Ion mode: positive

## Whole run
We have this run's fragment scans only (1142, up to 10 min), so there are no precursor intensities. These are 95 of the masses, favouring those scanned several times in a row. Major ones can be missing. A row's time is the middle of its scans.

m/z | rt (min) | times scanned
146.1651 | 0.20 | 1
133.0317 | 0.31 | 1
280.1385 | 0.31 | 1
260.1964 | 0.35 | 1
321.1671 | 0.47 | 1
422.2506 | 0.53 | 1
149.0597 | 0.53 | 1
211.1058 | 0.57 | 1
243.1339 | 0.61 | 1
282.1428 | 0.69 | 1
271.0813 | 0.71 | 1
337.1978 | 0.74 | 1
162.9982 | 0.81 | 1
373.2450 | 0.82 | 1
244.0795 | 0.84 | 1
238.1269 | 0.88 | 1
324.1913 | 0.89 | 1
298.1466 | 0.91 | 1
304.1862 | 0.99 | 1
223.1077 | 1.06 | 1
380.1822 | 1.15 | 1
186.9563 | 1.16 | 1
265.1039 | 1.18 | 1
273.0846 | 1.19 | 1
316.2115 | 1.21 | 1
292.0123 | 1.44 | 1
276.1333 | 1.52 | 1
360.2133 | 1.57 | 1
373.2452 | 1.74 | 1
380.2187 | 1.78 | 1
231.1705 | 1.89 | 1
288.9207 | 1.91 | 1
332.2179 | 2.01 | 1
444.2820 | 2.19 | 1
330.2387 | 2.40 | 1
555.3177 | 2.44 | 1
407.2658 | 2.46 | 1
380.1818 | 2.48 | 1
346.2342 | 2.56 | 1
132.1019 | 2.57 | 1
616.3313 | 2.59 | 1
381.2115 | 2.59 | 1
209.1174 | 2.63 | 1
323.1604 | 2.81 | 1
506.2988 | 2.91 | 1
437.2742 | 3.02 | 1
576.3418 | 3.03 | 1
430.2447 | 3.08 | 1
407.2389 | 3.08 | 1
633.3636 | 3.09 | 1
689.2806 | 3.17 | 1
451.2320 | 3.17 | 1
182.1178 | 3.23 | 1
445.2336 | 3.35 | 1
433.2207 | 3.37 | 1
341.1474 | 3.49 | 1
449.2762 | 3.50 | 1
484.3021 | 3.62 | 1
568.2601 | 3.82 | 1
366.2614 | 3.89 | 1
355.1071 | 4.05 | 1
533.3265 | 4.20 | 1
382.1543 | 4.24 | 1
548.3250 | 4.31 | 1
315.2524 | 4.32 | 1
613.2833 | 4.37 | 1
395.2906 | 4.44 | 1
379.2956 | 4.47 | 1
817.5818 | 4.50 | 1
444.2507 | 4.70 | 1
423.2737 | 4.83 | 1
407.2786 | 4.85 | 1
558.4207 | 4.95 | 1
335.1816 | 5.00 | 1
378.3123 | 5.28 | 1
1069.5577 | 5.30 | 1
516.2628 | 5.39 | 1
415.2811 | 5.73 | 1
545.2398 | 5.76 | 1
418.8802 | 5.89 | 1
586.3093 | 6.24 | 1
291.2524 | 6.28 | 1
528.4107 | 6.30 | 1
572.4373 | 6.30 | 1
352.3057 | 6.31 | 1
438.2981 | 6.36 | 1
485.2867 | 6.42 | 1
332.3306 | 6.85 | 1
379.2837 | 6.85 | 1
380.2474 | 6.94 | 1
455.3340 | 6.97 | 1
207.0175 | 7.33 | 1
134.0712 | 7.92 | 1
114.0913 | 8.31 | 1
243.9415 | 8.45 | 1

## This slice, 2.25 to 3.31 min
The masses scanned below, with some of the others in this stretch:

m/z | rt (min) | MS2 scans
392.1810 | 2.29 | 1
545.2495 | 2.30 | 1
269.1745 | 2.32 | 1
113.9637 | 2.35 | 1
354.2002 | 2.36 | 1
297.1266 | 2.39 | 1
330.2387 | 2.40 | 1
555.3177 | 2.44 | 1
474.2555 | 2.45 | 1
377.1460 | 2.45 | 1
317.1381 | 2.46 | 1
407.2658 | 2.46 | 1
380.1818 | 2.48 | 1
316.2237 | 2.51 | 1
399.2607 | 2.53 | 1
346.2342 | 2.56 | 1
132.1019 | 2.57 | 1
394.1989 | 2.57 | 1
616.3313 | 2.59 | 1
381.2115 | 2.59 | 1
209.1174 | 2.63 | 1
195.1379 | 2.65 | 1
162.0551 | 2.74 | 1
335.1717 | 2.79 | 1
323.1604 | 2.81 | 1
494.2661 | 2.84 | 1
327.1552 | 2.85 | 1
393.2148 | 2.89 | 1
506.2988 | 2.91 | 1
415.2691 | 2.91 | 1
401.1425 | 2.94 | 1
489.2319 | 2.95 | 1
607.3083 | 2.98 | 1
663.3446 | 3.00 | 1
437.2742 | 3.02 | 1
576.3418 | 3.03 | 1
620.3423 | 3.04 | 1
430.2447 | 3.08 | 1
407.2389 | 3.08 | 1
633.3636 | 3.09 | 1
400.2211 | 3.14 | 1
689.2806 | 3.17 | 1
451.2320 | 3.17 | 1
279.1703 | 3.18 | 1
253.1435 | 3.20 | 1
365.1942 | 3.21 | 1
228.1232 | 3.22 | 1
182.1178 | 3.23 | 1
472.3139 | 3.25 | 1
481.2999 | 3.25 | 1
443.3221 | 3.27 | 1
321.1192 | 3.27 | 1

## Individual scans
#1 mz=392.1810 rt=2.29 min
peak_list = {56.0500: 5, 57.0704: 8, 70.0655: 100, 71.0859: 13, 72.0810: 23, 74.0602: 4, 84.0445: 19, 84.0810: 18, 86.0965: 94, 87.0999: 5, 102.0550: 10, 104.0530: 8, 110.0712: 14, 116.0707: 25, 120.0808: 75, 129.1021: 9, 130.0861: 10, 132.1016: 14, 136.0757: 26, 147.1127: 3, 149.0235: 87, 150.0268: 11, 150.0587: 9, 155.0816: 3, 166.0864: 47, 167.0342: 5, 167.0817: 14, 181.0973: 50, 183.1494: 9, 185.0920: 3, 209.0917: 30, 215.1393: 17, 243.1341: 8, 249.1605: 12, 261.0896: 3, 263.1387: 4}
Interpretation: [M+H]+ of C19H25N3O6; a weak lead is Glu-Phe-Pro, NC(CCC(=O)O)C(=O)NC(Cc1ccccc1)C(=O)N1CCCC1C(=O)O or something close to it.
Annotated peaks:
263.1387: C14H19N2O3+
249.1605: C14H21N2O2+
243.1341: C11H19N2O4+
215.1393: C10H19N2O3+
209.0917: C10H13N2O3+
183.1494: C10H19N2O+
181.0973: C9H13N2O2+
167.0817: C8H11N2O2+
167.0342: C8H7O4+
166.0864: C9H12NO2+
149.0235: C8H5O3+
136.0757: C8H10NO+
132.1016: C6H14NO2+
130.0861: C6H12NO2+
129.1021: C6H13N2O+
120.0808: C8H10N+
116.0707: C5H10NO2+
110.0712: C5H8N3+
102.0550: C4H8NO2+
86.0965: C5H12N+
84.0810: C5H10N+
84.0445: C4H6NO+
74.0602: C3H8NO+
72.0810: C4H10N+
71.0859: C5H11+
70.0655: C4H8N+
57.0704: C4H9+
56.0500: C3H6N+

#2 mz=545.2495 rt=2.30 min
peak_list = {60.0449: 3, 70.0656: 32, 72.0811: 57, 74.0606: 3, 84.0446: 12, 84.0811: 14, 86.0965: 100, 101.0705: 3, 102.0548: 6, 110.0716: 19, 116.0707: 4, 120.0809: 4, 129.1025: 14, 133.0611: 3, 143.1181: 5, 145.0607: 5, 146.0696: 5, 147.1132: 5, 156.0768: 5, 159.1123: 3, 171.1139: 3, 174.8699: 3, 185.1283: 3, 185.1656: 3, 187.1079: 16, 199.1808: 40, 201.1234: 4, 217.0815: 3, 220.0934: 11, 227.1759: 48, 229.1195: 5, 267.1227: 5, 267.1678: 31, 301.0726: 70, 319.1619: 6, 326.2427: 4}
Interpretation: By mass alone: 156.0768 C6H10N3O2+, 145.0607 C5H9N2O3+, 129.1025 C6H13N2O+, 102.0548 C4H8NO2+, 86.0965 C5H12N+, 84.0811 C5H10N+, 84.0446 C4H6NO+, 72.0811 C4H10N+, 70.0656 C4H8N+. Commonly read as 86.0965 (leucine or isoleucine immonium), 70.0656 (proline immonium), though other structures fit. Candidate ion formulas, none certain: C28H37N2O9+, score 0.12.

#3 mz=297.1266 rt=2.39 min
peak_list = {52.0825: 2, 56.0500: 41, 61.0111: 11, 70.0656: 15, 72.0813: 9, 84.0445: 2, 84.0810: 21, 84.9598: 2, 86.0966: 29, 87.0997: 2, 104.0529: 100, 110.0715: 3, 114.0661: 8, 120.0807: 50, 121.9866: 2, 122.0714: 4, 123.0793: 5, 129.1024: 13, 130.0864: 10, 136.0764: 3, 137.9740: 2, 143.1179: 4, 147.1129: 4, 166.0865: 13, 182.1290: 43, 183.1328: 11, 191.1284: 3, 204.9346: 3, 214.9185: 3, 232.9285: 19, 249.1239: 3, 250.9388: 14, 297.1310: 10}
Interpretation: [M+H]+ of C14H20N2O3S; probably H-Met-Phe-OH, CSCCC(N)C(=O)NC(Cc1ccccc1)C(=O)O or a near isomer. Class: Carboxylic acids and derivatives.
Annotated peaks:
166.0865: C9H12NO2+
143.1179: C7H15N2O+
130.0864: C6H12NO2+
129.1024: C6H13N2O+
120.0807: C8H10N+
104.0529: C4H10NS+
86.0966: C5H12N+
84.0810: C5H10N+
72.0813: C4H10N+
70.0656: C4H8N+
61.0111: C2H5S+
56.0500: C3H6N+

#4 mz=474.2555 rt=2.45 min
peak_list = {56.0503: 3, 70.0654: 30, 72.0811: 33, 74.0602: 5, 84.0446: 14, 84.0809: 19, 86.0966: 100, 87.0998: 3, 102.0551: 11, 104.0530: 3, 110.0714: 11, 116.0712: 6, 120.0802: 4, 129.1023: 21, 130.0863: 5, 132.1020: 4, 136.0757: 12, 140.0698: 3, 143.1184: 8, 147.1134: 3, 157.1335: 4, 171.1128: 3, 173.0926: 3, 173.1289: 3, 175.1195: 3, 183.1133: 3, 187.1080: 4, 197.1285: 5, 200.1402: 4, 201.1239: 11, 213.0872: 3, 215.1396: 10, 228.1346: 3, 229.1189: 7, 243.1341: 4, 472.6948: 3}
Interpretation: Ion formula probably C20H36N5O8+.
Annotated peaks:
243.1341: C11H19N2O4+
229.1189: C10H17N2O4+
215.1396: C10H19N2O3+
201.1239: C9H17N2O3+
200.1402: C9H18N3O2+
197.1285: C10H17N2O2+
143.1184: C7H15N2O+
136.0757: C8H10NO+
130.0863: C6H12NO2+
129.1023: C6H13N2O+
116.0712: C5H10NO2+
110.0714: C5H8N3+
102.0551: C4H8NO2+
86.0966: C5H12N+
84.0809: C5H10N+
84.0446: C4H6NO+
74.0602: C3H8NO+
72.0811: C4H10N+
70.0654: C4H8N+

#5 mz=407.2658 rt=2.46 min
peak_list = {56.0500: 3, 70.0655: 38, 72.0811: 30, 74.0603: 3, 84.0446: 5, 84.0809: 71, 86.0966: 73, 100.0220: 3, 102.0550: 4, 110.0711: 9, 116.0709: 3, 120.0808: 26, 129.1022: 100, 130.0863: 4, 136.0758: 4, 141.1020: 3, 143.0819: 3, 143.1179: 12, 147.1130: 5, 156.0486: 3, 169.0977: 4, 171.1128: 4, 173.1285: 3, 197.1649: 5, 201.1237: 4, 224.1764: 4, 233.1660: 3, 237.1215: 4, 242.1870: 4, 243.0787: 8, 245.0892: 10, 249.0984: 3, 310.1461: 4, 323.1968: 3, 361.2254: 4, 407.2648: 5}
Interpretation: Likely formula C21H34N4O4 ([M+H]+, ion C21H35N4O4+). Class: Polypeptides.
Possible structures for C21H34N4O4 [M+H]+ (probability):
Lys-Leu-Phe, CC(C)CC(NC(=O)C(N)CCCCN)C(=O)NC(Cc1ccccc1)C(=O)O (0.17)
Lys-Ile-Phe, CCC(C)C(NC(=O)C(N)CCCCN)C(=O)NC(Cc1ccccc1)C(=O)O (0.12)
Leu-Lys-Phe, CC(C)CC(N)C(=O)NC(CCCCN)C(=O)NC(Cc1ccccc1)C(=O)O (0.05)
none of these (0.66)
Annotated peaks:
407.2648: C21H35N4O4+ (precursor)
242.1870: C12H24N3O2+
197.1649: C11H21N2O+
171.1128: C8H15N2O2+
147.1130: C6H15N2O2+
143.1179: C7H15N2O+
136.0758: C8H10NO+
130.0863: C6H12NO2+
129.1022: C6H13N2O+
120.0808: C8H10N+
110.0711: C5H8N3+
102.0550: C4H8NO2+
86.0966: C5H12N+
84.0809: C5H10N+
84.0446: C4H6NO+
72.0811: C4H10N+
70.0655: C4H8N+

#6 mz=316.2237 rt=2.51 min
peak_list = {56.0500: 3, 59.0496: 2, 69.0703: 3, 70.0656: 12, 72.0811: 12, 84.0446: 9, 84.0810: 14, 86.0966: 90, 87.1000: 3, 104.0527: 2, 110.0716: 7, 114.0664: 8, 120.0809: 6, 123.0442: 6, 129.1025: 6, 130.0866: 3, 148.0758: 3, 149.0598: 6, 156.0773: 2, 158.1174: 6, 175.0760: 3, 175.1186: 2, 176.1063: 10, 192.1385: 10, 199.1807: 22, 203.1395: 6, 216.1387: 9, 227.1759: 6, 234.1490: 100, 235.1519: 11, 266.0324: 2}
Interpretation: Ion formula probably C15H30N3O4+. A better scan would help confirm this.
Annotated peaks:
234.1490: C14H20NO2+
227.1759: C12H23N2O2+
216.1387: C14H18NO+
203.1395: C9H19N2O3+
199.1807: C11H23N2O+
192.1385: C12H18NO+
158.1174: C8H16NO2+
149.0598: C9H9O2+
129.1025: C6H13N2O+
123.0442: C7H7O2+
120.0809: C8H10N+
114.0664: C4H8N3O+
110.0716: C5H8N3+
86.0966: C5H12N+
84.0810: C5H10N+
84.0446: C4H6NO+
72.0811: C4H10N+
70.0656: C4H8N+

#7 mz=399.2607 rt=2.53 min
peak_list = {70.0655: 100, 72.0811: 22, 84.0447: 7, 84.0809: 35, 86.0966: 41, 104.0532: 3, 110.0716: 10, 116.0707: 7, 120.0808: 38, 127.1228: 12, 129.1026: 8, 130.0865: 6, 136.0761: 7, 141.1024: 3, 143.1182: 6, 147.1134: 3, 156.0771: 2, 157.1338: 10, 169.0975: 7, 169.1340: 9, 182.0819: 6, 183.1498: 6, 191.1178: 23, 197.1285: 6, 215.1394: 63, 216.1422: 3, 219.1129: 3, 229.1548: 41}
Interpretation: [M+H]+ of C19H34N4O5; a weak lead is CCC(C)C(NC(=O)C1CCCN1C(=O)C(NC(=O)C(C)N)C(C)C)C(=O)O or something close to it. Class: Polypeptides.
Possible structures for C19H34N4O5 [M+H]+ (probability):
CCC(C)C(NC(=O)C1CCCN1C(=O)C(NC(=O)C(C)N)C(C)C)C(=O)O (0.12)
CCC(C)C(NC(=O)C1CCCN1C(=O)C(C)NC(=O)C(N)C(C)C)C(=O)O (in silico) (0.04)
none of these (0.84)
Annotated peaks:
229.1548: C11H21N2O3+
215.1394: C10H19N2O3+
197.1285: C10H17N2O2+
191.1178: C11H15N2O+
183.1498: C10H19N2O+
182.0819: C9H12NO3+
169.1340: C9H17N2O+
169.0975: C8H13N2O2+
157.1338: C8H17N2O+
143.1182: C7H15N2O+
136.0761: C8H10NO+
130.0865: C6H12NO2+
129.1026: C6H13N2O+
127.1228: C7H15N2+
120.0808: C8H10N+
116.0707: C5H10NO2+
110.0716: C5H8N3+
86.0966: C5H12N+
84.0809: C5H10N+
84.0447: C4H6NO+
72.0811: C4H10N+
70.0655: C4H8N+

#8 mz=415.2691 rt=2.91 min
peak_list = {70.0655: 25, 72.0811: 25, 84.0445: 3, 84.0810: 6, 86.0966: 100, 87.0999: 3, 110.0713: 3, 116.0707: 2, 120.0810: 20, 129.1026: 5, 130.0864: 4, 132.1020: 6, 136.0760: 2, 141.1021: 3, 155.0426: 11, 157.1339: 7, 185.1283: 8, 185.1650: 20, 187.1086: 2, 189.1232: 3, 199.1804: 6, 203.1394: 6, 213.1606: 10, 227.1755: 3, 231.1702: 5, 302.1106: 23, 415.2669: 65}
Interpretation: By mass alone: 157.1339 C8H17N2O+, 129.1026 C6H13N2O+, 120.0810 C8H10N+, 86.0966 C5H12N+, 84.0810 C5H10N+, 72.0811 C4H10N+, 70.0655 C4H8N+. Commonly read as 120.0810 (phenylalanine immonium), 86.0966 (leucine or isoleucine immonium), 70.0655 (proline immonium), though other structures fit.

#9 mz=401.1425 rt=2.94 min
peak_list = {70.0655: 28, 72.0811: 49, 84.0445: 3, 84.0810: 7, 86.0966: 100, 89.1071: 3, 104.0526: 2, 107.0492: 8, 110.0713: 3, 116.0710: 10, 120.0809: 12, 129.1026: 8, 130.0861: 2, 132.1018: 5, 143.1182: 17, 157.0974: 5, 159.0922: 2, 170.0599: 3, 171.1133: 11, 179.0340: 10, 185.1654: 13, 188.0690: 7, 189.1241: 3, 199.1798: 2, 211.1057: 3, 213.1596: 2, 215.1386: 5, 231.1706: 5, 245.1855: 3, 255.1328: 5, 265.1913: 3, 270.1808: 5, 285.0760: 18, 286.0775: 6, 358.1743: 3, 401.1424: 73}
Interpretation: By mass alone: 157.0974 C7H13N2O2+, 143.1182 C7H15N2O+, 129.1026 C6H13N2O+, 120.0809 C8H10N+, 116.0710 C5H10NO2+, 86.0966 C5H12N+, 84.0810 C5H10N+, 72.0811 C4H10N+, 70.0655 C4H8N+. Commonly read as 86.0966 (leucine or isoleucine immonium), 70.0655 (proline immonium), though other structures fit.

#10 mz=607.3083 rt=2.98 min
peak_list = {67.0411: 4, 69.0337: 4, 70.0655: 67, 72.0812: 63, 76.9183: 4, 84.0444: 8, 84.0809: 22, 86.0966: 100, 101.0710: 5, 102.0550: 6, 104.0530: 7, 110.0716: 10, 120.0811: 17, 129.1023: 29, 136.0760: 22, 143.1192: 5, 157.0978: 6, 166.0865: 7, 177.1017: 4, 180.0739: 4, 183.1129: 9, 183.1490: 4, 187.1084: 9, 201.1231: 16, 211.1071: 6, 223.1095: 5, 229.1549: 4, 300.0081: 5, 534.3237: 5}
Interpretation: By mass alone: 136.0760 C8H10NO+, 120.0811 C8H10N+, 102.0550 C4H8NO2+, 86.0966 C5H12N+, 84.0809 C5H10N+, 84.0444 C4H6NO+, 72.0812 C4H10N+, 70.0655 C4H8N+. Commonly read as 136.0760 (tyrosine immonium), 120.0811 (phenylalanine immonium), 86.0966 (leucine or isoleucine immonium), though other structures fit.

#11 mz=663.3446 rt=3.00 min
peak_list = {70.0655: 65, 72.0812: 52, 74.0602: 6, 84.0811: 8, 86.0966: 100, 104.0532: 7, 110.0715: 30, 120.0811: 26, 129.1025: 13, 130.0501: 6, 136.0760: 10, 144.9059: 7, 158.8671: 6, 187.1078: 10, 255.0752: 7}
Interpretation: By mass alone: 136.0760 C8H10NO+, 130.0501 C5H8NO3+, 129.1025 C6H13N2O+, 120.0811 C8H10N+, 86.0966 C5H12N+, 84.0811 C5H10N+, 74.0602 C3H8NO+, 72.0812 C4H10N+, 70.0655 C4H8N+. Commonly read as 120.0811 (phenylalanine immonium), 86.0966 (leucine or isoleucine immonium), 70.0655 (proline immonium), though other structures fit.

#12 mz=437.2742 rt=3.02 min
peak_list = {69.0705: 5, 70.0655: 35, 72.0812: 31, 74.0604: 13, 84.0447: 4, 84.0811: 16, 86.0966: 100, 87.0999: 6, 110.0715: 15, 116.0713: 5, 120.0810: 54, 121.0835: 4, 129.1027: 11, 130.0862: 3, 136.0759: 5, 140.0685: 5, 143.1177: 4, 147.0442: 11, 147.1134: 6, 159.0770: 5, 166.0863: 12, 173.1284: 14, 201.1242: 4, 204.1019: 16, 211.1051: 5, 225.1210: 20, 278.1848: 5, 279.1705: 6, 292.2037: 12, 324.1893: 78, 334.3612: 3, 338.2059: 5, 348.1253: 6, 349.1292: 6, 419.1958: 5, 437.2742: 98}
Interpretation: Likely formula C20H38N4O5 ([M+Na]+, ion C20H38N4NaO5+). A better scan would help confirm this.
Annotated peaks:
437.2742: C20H38N4NaO5+ (precursor)
324.1893: C14H27N3NaO4+
278.1848: C13H25N3NaO2+
225.1210: C9H18N2NaO3+
204.1019: C12H14NO2+
173.1284: C8H17N2O2+
166.0863: C9H12NO2+
159.0770: C6H11N2O3+
147.1134: C6H15N2O2+
147.0442: C9H7O2+
143.1177: C7H15N2O+
140.0685: C5H11NNaO2+
136.0759: C8H10NO+
129.1027: C6H13N2O+
120.0810: C8H10N+
116.0713: C5H10NO2+
110.0715: C5H8N3+
86.0966: C5H12N+
84.0811: C5H10N+
74.0604: C3H8NO+
72.0812: C4H10N+
70.0655: C4H8N+
69.0705: C5H9+

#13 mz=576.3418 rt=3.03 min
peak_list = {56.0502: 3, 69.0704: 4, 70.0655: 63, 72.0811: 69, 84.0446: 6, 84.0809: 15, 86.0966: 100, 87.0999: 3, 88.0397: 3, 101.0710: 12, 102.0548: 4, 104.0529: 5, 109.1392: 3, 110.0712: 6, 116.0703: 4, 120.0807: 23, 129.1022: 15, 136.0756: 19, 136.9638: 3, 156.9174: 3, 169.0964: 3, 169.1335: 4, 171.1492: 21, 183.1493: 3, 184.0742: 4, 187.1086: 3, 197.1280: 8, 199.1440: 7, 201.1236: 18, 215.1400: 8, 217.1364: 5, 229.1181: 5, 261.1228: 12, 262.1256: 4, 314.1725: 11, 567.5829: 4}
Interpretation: By mass alone: 120.0807 C8H10N+, 110.0712 C5H8N3+, 101.0710 C4H9N2O+, 86.0966 C5H12N+, 84.0809 C5H10N+, 84.0446 C4H6NO+, 72.0811 C4H10N+, 70.0655 C4H8N+. Commonly read as 120.0807 (phenylalanine immonium), 84.0809 (lysine or pipecolate immonium), 70.0655 (proline immonium), though other structures fit.

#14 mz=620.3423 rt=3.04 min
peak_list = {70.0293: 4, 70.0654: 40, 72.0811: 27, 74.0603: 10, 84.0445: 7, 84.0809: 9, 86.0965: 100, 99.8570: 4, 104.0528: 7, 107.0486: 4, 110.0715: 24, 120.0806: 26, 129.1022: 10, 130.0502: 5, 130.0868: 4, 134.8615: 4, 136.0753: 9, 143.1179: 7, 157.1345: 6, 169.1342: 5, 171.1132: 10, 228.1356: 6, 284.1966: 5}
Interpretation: By mass alone: 169.1342 C9H17N2O+, 157.1345 C8H17N2O+, 120.0806 C8H10N+, 86.0965 C5H12N+, 84.0809 C5H10N+, 84.0445 C4H6NO+, 74.0603 C3H8NO+, 72.0811 C4H10N+, 70.0654 C4H8N+. Commonly read as 120.0806 (phenylalanine immonium), 86.0965 (leucine or isoleucine immonium), 70.0654 (proline immonium), though other structures fit.

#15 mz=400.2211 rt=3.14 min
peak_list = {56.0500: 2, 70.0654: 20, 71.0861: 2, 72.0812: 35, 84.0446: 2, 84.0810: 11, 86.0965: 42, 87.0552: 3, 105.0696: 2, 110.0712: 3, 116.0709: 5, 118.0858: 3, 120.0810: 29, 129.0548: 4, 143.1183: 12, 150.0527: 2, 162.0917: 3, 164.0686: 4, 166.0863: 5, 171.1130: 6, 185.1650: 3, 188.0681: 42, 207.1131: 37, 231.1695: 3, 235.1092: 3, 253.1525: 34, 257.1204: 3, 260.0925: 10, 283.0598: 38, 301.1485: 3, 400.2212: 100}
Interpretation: [M+Na]+ of C20H31N3O4; a weak lead is Ile-Val-Phe, CCC(C)C(N)C(=O)NC(C(=O)NC(Cc1ccccc1)C(=O)O)C(C)C or something close to it.
Annotated peaks:
400.2212: C20H31N3NaO4+ (precursor)
260.0925: C14H14NO4+
253.1525: C11H22N2NaO3+
231.1695: C11H23N2O3+
207.1131: C11H15N2O2+
188.0681: C9H11NNaO2+
185.1650: C10H21N2O+
171.1130: C8H15N2O2+
166.0863: C9H12NO2+
164.0686: C7H11NNaO2+
162.0917: C10H12NO+
150.0527: C6H9NNaO2+
143.1183: C7H15N2O+
129.0548: C6H9O3+
120.0810: C8H10N+
118.0858: C5H12NO2+
116.0709: C5H10NO2+
110.0712: C5H8N3+
105.0696: C8H9+
87.0552: C3H7N2O+
86.0965: C5H12N+
84.0810: C5H10N+
84.0446: C4H6NO+
72.0812: C4H10N+
71.0861: C5H11+
70.0654: C4H8N+
56.0500: C3H6N+

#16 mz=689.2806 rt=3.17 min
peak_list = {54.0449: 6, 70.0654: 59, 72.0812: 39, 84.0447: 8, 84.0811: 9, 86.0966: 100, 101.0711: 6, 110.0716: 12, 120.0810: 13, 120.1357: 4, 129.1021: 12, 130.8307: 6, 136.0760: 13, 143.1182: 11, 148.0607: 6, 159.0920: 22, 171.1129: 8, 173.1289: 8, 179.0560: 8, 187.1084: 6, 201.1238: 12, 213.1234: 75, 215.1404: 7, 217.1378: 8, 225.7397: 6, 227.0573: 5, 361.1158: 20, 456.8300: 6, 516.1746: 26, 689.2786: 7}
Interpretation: Ion formula probably C34H42N4NaO10+. This ion alone may not settle the call.
Annotated peaks:
689.2786: C34H42N4NaO10+ (precursor)
213.1234: C10H17N2O3+
201.1238: C9H17N2O3+
173.1289: C8H17N2O2+
171.1129: C8H15N2O2+
159.0920: C10H11N2+
148.0607: C5H10NO4+
143.1182: C7H15N2O+
136.0760: C8H10NO+
129.1021: C6H13N2O+
120.0810: C8H10N+
110.0716: C5H8N3+
101.0711: C4H9N2O+
86.0966: C5H12N+
84.0811: C5H10N+
84.0447: C4H6NO+
72.0812: C4H10N+
70.0654: C4H8N+

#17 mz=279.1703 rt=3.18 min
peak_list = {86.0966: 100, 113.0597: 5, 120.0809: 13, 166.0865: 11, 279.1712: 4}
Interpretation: [M+H]+ of C15H22N2O3; probably H-Leu-Phe-OH, CC(C)CC(N)C(=O)NC(Cc1ccccc1)C(=O)O or a near isomer. Class: Carboxylic acids and derivatives.
Possible structures for C15H22N2O3 [M+H]+ (probability):
H-Leu-Phe-OH, CC(C)CC(N)C(=O)NC(Cc1ccccc1)C(=O)O (0.26)
H-Ile-Phe, CCC(C)C(N)C(=O)NC(Cc1ccccc1)C(=O)O (0.06)
none of these (0.68)
Annotated peaks:
279.1712: C15H23N2O3+ (precursor)
166.0865: C9H12NO2+
120.0809: C8H10N+
113.0597: C6H9O2+
86.0966: C5H12N+

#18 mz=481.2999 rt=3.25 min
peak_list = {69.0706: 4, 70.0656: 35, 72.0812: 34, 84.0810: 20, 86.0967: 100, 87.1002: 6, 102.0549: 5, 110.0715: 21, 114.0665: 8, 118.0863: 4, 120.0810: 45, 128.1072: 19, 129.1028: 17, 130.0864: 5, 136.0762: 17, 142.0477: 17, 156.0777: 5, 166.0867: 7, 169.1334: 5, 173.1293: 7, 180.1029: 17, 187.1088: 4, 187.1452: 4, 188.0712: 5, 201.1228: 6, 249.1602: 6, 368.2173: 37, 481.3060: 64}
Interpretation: By mass alone: 136.0762 C8H10NO+, 129.1028 C6H13N2O+, 128.1072 C7H14NO+, 120.0810 C8H10N+, 86.0967 C5H12N+, 84.0810 C5H10N+, 72.0812 C4H10N+, 70.0656 C4H8N+. Commonly read as 136.0762 (tyrosine immonium), 120.0810 (phenylalanine immonium), 86.0967 (leucine or isoleucine immonium), though other structures fit.

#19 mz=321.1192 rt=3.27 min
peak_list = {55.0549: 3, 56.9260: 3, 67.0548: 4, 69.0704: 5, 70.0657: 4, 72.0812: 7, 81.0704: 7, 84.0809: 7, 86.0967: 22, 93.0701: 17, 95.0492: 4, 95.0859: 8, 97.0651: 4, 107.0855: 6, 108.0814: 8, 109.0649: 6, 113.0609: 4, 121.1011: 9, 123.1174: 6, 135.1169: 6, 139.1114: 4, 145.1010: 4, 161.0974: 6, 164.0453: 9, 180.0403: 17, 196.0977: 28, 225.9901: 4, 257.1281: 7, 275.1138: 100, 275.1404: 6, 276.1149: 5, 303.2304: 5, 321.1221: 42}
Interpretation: Likely formula C14H16N4O5 ([M+H]+, ion C14H17N4O5+). Class: Carboxylic acids and derivatives. A better scan would help confirm this.
Annotated peaks:
321.1221: C14H17N4O5+ (precursor)
275.1138: C13H15N4O3+
196.0977: C10H14NO3+
180.0403: C7H6N3O3+
164.0453: C7H6N3O2+
145.1010: C11H13+
135.1169: C10H15+
121.1011: C9H13+
109.0649: C7H9O+
108.0814: C7H10N+
107.0855: C8H11+
97.0651: C6H9O+
95.0859: C7H11+
95.0492: C6H7O+
93.0701: C7H9+
86.0967: C5H12N+
84.0809: C5H10N+
81.0704: C6H9+
72.0812: C4H10N+
70.0657: C4H8N+
69.0704: C5H9+
67.0548: C5H7+

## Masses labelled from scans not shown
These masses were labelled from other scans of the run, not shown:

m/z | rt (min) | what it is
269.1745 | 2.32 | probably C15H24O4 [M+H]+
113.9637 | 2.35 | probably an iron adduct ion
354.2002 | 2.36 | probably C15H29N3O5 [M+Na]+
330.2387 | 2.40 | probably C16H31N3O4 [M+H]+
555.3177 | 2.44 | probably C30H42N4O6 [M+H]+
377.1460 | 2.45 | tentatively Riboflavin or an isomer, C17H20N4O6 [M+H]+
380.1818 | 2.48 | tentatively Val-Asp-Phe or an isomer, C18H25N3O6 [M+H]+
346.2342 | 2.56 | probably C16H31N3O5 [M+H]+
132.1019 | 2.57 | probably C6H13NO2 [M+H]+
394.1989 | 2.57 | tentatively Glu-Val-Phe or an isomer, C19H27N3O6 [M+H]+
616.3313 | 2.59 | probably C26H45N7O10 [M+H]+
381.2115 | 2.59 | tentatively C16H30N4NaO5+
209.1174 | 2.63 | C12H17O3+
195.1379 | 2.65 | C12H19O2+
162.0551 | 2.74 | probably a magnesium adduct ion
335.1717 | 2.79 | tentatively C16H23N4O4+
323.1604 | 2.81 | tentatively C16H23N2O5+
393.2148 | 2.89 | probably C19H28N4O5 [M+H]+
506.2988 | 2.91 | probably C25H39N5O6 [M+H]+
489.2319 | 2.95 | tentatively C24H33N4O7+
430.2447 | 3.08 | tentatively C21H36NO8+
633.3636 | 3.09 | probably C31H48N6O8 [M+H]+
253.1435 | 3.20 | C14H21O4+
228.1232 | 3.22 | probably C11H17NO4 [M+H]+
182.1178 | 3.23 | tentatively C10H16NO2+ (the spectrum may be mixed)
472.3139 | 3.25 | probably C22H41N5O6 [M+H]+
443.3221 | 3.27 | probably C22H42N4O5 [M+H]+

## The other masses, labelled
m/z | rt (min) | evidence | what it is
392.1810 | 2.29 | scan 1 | tentatively Glu-Phe-Pro or an isomer, C19H25N3O6 [M+H]+
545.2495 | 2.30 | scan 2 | no label
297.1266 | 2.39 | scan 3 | likely H-Met-Phe-OH or an isomer, C14H20N2O3S [M+H]+
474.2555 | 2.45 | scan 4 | tentatively C20H36N5O8+
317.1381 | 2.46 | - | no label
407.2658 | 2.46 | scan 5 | probably C21H34N4O4 [M+H]+
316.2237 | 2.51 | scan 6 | tentatively C15H30N3O4+
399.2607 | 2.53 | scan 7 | tentatively CCC(C)C(NC(=O)C1CCCN1C(=O)C(NC(=O)C(C)N)C(C)C)C(=O)O or an isomer, C19H34N4O5 [M+H]+
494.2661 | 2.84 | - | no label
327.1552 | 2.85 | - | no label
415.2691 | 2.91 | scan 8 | no label
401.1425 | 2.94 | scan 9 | no label
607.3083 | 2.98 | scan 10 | no label
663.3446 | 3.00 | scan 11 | no label
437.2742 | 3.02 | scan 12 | probably C20H38N4O5 [M+Na]+
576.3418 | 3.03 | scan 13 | no label
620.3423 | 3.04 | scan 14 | no label
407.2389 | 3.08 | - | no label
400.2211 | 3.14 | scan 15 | tentatively Ile-Val-Phe or an isomer, C20H31N3O4 [M+Na]+
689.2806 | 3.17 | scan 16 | tentatively C34H42N4NaO10+
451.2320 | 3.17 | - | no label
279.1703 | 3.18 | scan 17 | likely H-Leu-Phe-OH or an isomer, C15H22N2O3 [M+H]+
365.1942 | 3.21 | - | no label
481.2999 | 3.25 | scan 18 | no label
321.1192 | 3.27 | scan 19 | probably C14H16N4O5 [M+H]+